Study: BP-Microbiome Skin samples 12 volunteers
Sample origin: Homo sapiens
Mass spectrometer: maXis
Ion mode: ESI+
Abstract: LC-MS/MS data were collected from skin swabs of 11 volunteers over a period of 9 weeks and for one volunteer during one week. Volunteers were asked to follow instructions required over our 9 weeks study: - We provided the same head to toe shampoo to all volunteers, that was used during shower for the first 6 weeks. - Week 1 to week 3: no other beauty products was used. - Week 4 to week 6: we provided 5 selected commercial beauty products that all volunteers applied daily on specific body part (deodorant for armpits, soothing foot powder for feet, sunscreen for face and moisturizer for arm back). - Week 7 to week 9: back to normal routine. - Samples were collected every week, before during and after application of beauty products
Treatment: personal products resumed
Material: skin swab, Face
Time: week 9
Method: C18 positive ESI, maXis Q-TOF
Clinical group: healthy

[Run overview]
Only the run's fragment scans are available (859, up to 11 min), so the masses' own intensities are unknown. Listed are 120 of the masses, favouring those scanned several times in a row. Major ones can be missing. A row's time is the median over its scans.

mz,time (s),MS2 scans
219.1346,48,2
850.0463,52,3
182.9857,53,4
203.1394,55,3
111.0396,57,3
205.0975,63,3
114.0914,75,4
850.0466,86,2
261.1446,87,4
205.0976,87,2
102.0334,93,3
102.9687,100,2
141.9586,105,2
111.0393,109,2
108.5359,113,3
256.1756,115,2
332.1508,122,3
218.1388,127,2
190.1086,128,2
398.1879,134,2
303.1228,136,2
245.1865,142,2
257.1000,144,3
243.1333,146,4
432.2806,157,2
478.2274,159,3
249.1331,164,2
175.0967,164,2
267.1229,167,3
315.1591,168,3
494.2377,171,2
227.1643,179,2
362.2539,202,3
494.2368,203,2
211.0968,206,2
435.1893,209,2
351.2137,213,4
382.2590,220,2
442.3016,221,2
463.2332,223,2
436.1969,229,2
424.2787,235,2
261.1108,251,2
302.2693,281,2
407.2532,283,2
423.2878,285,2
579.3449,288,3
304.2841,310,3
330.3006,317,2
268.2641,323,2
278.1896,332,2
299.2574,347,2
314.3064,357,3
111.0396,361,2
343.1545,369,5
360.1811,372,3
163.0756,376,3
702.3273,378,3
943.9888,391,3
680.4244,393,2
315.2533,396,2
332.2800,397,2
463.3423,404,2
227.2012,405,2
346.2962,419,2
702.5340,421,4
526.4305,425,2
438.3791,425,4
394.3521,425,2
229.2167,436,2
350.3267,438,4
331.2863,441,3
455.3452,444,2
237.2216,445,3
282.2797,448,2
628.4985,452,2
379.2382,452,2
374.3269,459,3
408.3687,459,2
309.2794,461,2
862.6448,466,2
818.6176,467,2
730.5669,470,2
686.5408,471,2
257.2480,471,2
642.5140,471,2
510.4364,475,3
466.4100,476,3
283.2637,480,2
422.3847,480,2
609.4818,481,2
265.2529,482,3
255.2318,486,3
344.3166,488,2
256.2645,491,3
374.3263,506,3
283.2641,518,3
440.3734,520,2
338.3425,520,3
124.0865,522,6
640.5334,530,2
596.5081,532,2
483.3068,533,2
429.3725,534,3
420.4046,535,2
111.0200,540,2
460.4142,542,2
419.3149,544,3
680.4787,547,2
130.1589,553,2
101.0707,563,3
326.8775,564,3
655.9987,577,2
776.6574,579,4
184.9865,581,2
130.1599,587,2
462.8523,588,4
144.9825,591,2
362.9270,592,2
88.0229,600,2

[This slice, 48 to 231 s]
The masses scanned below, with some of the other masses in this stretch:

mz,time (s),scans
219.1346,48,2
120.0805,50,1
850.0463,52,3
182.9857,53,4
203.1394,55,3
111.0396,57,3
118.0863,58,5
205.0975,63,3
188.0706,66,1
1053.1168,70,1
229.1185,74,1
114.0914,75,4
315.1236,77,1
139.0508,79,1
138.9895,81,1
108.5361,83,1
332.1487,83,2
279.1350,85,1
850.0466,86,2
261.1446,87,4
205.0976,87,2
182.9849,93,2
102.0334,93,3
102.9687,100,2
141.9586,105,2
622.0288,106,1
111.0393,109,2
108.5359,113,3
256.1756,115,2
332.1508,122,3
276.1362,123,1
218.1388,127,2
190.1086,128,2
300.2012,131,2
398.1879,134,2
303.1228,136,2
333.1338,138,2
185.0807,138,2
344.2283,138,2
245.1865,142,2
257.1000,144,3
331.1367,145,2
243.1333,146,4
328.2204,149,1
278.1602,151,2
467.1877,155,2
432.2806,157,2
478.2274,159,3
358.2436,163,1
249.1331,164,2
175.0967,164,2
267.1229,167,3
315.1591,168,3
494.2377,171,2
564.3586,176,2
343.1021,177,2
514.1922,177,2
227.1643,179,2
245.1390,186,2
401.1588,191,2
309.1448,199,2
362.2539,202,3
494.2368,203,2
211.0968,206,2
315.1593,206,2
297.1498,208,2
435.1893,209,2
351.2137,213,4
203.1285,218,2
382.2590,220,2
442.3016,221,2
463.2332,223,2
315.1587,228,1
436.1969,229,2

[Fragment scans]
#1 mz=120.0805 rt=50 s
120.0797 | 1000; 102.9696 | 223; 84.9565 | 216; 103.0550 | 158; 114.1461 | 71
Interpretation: Tentative composition C8H10N+.

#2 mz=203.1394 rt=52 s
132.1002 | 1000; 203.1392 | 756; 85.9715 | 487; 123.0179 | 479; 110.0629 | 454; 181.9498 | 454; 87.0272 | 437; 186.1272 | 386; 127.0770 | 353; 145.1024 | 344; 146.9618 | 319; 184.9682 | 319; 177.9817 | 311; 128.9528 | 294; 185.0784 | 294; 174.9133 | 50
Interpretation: Composition C9H19N2O3+; not identified further. A better scan would help confirm this. Some main peaks are unassigned, so the spectrum may be mixed.

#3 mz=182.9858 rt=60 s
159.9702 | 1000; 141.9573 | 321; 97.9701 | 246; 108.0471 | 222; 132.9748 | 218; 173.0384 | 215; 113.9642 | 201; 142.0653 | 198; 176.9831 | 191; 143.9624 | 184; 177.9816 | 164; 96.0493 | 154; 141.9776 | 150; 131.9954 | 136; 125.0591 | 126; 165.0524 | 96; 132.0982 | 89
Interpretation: Reads as inorganic or metal-containing ion. A better scan would help confirm this.

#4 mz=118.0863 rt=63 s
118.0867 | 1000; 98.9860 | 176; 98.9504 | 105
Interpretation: Tentative composition C5H12NO2+. A better scan would help confirm this.

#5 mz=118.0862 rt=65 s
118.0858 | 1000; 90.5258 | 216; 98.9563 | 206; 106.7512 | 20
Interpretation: Composition C5H12NO2+; not identified further. A better scan would help confirm this.

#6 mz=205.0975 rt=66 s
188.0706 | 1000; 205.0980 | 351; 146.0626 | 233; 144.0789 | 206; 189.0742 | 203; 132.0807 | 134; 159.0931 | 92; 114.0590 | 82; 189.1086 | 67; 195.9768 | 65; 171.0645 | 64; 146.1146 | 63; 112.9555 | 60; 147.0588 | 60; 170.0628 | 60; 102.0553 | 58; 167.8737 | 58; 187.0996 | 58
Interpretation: [M+H]+ of C11H12N2O2, probably Tryptophan, NC(Cc1c[nH]c2ccccc12)C(=O)O. A better scan would help confirm this.
Peak formulas, by exact mass:
102.0553 = C4H8NO2+ (C7H5N lost)
132.0807 = C9H10N+ (piece *Cc1c[nH]c2ccccc12)
188.0706 = C11H10NO2+ (NH3 lost)
205.0980 = C11H13N2O2+ precursor
Structure candidates for C11H12N2O2 [M+H]+, most likely first:
Tryptophan, NC(Cc1c[nH]c2ccccc12)C(=O)O: 87%
not listed: 13%

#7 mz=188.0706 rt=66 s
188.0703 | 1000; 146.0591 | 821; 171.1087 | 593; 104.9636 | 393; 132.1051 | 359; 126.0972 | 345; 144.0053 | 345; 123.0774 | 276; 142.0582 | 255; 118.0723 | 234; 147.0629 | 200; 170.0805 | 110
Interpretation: Appears at about the same time as scan 6, and together they fit one molecule, C11H12N2O2, as [M+H]+ there and [M+H-NH3]+ here. That would make the ion C11H10NO2+.

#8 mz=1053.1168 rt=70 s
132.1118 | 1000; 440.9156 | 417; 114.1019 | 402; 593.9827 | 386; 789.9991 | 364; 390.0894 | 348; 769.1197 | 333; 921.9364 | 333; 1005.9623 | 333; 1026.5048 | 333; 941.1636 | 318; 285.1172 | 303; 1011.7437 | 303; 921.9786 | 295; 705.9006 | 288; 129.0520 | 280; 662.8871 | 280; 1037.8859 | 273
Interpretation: By mass alone: 132.1118 C5H14N3O+. No formula scored well. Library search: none.

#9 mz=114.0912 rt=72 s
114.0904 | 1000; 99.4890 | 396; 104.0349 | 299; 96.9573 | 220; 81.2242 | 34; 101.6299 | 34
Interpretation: Composition C6H12NO+; not identified further. A better scan would help confirm this.

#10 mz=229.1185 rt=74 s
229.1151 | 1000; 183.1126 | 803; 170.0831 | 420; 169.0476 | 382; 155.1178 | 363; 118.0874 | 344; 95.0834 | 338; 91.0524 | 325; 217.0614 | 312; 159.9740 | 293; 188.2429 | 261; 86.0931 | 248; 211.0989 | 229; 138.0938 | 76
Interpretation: Precursor loses CH2O2 to 183.1126, C2H2O3 to 155.1178. By mass alone: 118.0874 C5H12NO2+. No formula scored well. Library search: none.

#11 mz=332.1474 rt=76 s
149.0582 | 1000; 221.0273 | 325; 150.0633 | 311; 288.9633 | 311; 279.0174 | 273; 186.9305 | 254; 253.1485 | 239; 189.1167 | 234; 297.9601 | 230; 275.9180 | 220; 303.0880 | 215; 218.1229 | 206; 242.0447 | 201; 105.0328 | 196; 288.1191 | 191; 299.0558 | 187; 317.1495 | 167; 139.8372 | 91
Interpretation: Tentative composition C18H22NO5+. A better scan would help confirm this. Some main peaks are unassigned, so the spectrum may be mixed.

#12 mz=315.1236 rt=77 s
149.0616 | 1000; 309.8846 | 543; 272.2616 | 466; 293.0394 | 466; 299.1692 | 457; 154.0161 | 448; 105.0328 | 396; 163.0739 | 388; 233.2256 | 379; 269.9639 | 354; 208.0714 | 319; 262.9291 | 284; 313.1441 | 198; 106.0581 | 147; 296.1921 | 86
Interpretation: Tentative composition C18H19O5+. A better scan would help confirm this. Some main peaks are unassigned, so the spectrum may be mixed.

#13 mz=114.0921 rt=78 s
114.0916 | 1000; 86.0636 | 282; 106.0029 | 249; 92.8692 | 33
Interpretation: Tentative composition C6H12NO+. A better scan would help confirm this.

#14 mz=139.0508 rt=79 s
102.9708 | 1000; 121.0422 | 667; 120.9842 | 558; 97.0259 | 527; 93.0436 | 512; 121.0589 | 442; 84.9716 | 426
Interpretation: Composition C6H7N2O2+; not identified further. A better scan would help confirm this. Some main peaks are unassigned, so the spectrum may be mixed.

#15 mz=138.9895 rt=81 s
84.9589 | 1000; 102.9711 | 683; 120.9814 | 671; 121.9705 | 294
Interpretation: Reads as inorganic or metal-containing ion.

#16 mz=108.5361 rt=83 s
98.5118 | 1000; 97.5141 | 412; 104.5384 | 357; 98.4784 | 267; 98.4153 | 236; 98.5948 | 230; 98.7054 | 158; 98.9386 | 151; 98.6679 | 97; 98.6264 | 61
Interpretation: Reads as inorganic or metal-containing ion. A better scan would help confirm this.

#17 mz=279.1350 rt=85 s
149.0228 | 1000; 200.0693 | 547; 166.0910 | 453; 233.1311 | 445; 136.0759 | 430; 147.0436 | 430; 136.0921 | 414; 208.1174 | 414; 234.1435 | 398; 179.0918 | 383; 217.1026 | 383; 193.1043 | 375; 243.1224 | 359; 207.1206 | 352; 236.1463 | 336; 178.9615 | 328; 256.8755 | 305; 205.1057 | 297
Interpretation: Candidate ion formulas, none certain: C12H24O5P+, score 0.18. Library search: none.

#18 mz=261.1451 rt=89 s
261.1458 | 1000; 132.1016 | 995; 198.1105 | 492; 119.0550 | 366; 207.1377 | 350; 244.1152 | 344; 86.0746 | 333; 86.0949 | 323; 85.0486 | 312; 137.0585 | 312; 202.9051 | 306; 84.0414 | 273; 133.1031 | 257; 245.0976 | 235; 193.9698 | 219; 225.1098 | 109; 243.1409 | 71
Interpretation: Likely formula C11H20N2O5 ([M+H]+, ion C11H21N2O5+).

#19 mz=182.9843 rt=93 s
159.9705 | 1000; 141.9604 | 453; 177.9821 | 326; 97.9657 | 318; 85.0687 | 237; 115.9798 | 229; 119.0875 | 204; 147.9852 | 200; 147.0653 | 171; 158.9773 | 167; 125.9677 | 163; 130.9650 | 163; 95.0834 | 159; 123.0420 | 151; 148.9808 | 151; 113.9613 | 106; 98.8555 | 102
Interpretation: Reads as inorganic or metal-containing ion. A better scan would help confirm this.

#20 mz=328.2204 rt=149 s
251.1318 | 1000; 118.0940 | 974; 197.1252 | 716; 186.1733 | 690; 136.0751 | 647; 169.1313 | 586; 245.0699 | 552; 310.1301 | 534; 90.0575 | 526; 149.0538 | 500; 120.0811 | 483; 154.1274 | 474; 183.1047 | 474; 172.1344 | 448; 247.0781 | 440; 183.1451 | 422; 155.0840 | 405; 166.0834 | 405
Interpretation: By mass alone: 172.1344 C9H18NO2+, 120.0811 C8H10N+. No formula scored well. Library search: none.

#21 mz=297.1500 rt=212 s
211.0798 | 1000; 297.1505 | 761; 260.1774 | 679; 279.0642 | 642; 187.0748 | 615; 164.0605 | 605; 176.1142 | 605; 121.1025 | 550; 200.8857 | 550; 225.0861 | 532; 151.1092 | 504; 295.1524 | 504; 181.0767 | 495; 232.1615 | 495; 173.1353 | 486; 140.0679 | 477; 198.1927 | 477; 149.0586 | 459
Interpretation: Tentative composition C19H21O3+. A better scan would help confirm this. Some main peaks are unassigned, so the spectrum may be mixed.

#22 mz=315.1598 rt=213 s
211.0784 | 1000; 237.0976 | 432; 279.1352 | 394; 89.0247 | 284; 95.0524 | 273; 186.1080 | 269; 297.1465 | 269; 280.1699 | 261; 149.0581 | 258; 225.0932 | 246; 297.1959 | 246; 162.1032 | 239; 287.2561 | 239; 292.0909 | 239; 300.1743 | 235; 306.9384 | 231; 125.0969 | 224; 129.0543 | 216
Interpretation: Tentative composition C19H23O4+. Some main peaks are unassigned, so the spectrum may be mixed.

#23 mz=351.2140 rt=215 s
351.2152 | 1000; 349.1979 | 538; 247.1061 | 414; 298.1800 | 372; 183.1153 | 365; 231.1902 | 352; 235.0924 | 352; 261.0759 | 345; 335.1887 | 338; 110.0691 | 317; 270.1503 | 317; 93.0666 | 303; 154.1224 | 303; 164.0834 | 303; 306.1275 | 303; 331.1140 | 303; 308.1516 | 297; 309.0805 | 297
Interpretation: Tentative composition C20H31O5+. A better scan would help confirm this. Some main peaks are unassigned, so the spectrum may be mixed.

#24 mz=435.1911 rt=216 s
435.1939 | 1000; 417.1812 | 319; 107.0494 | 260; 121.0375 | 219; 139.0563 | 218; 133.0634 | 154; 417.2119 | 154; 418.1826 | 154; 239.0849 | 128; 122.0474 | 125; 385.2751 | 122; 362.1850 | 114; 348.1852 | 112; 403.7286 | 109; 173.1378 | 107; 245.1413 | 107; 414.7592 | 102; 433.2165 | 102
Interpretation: Precursor loses H2O to 417.1812. No formula scored well. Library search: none.

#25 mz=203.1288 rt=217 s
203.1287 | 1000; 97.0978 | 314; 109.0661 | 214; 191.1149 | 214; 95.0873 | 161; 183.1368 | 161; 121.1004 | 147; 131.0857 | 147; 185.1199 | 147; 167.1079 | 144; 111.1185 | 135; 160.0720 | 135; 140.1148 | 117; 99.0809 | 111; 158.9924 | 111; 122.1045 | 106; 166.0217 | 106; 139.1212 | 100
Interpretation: Composition C10H19O4+; not identified further. A better scan would help confirm this.

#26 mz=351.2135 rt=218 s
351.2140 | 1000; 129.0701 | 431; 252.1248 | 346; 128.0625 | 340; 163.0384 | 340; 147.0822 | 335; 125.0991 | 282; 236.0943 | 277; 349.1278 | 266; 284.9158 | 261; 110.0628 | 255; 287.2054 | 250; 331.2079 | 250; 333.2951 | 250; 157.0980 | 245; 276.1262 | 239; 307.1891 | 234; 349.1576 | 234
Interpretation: Tentative composition C20H31O5+. A better scan would help confirm this. Some main peaks are unassigned, so the spectrum may be mixed.

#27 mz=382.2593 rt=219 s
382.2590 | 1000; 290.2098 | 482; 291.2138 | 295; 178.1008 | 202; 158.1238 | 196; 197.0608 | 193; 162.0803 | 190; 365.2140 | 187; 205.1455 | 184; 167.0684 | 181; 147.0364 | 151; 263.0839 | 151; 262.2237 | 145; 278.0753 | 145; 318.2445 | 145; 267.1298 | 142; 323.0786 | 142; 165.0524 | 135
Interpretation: Tentative composition C21H36NO5+.

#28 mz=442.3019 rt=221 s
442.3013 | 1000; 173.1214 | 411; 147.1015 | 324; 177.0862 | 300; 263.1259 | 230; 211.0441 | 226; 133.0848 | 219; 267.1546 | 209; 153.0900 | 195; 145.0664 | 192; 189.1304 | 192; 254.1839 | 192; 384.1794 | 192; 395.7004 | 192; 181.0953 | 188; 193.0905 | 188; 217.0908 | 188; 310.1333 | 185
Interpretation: Tentative composition C20H44NO9+. This spectrum alone may not be enough to confirm it.

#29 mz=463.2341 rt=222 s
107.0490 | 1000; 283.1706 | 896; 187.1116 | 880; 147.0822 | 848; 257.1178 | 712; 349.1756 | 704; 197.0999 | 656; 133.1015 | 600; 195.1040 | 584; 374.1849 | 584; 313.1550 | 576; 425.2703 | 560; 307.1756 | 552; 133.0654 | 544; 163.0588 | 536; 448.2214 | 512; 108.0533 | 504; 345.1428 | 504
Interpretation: Tentative composition C25H35O8+. A better scan would help confirm this. Some main peaks are unassigned, so the spectrum may be mixed.

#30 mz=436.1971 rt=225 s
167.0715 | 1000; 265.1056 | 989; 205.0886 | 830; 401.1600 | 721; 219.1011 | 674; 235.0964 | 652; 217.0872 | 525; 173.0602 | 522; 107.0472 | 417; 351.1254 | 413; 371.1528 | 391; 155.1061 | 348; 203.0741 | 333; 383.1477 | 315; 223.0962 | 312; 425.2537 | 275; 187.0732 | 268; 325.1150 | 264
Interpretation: Tentative composition C22H30NO8+.
Peak formulas, by exact mass:
155.1061 = C9H15O2+
167.0715 = C9H11O3+
173.0602 = C11H9O2+
217.0872 = C13H13O3+
219.1011 = C13H15O3+
223.0962 = C12H15O4+
235.0964 = C13H15O4+
265.1056 = C14H17O5+ (C8H13NO3 lost)
351.1254 = C21H19O5+
383.1477 = C22H23O6+ (2 H2O + NH3 lost)
401.1600 = C22H25O7+ (H2O + NH3 lost)

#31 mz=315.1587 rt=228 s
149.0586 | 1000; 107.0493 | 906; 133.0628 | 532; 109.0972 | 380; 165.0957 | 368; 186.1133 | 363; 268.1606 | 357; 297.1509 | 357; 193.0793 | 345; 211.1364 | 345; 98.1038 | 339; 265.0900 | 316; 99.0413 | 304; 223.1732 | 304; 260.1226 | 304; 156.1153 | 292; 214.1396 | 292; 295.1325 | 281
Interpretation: Likely formula C19H22O4 ([M+H]+, ion C19H23O4+). Some main peaks are unassigned, so the spectrum may be mixed.

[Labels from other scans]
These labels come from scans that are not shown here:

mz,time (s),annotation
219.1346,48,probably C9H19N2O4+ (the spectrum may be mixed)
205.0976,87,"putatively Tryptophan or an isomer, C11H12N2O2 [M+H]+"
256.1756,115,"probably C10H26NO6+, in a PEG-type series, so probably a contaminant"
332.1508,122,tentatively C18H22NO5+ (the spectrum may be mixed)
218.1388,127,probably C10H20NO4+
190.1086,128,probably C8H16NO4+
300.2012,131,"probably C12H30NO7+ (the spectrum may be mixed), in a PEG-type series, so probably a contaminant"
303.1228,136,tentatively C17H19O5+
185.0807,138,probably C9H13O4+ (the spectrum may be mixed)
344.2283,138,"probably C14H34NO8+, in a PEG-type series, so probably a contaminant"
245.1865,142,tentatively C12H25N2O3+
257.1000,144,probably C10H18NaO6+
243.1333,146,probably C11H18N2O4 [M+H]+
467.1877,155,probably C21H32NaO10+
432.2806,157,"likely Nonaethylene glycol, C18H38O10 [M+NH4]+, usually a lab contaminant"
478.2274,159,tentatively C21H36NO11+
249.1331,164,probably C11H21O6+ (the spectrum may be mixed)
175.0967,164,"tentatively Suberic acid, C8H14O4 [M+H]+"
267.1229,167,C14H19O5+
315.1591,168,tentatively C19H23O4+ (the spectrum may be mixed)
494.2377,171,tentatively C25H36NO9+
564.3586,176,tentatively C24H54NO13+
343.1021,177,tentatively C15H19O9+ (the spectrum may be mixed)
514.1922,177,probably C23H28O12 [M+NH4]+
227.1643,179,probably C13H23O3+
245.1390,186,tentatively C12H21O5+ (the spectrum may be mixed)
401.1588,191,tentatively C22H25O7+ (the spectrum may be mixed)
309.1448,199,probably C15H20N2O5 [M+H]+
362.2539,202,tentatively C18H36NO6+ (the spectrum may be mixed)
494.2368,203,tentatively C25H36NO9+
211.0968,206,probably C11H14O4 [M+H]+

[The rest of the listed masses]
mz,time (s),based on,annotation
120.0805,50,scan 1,tentatively C8H10N+
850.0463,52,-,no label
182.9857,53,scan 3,probably an inorganic or metal-containing ion
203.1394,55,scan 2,probably C9H19N2O3+ (the spectrum may be mixed)
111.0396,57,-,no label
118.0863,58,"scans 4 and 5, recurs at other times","tentatively C5H12NO2+ (perhaps background, or a peak's tail)"
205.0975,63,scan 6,"likely Tryptophan, C11H12N2O2 [M+H]+"
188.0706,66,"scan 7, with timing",probably [M+H-NH3]+ of the molecule that gives 205.0975 (likely Tryptophan)
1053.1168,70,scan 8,no label
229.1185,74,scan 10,no label
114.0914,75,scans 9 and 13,probably C6H12NO+
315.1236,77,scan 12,tentatively C18H19O5+ (the spectrum may be mixed)
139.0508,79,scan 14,probably C6H7N2O2+ (the spectrum may be mixed)
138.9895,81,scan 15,probably an inorganic or metal-containing ion
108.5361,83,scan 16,probably an inorganic or metal-containing ion
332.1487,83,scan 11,tentatively C18H22NO5+ (the spectrum may be mixed)
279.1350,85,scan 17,no label
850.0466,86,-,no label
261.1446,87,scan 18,probably C11H20N2O5 [M+H]+
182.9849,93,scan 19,probably an inorganic or metal-containing ion
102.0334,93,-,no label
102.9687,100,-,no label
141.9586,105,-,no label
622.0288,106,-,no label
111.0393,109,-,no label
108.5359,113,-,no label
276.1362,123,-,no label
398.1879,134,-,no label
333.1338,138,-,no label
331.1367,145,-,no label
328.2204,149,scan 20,no label
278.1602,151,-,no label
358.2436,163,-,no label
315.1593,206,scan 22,tentatively C19H23O4+ (the spectrum may be mixed)
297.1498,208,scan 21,tentatively C19H21O3+ (the spectrum may be mixed)
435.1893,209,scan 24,no label
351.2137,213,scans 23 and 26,tentatively C20H31O5+ (the spectrum may be mixed)
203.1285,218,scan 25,probably C10H19O4+
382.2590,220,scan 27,tentatively C21H36NO5+
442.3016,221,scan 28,tentatively C20H44NO9+
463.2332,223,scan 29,tentatively C25H35O8+ (the spectrum may be mixed)
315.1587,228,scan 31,probably C19H22O4 [M+H]+ (the spectrum may be mixed)
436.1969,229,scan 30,tentatively C22H30NO8+

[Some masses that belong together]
- At 63 s, 2 masses probably come from one molecule, likely Tryptophan (C11H12N2O2): 205.0975 [M+H]+ and 188.0706 [M+H-NH3]+.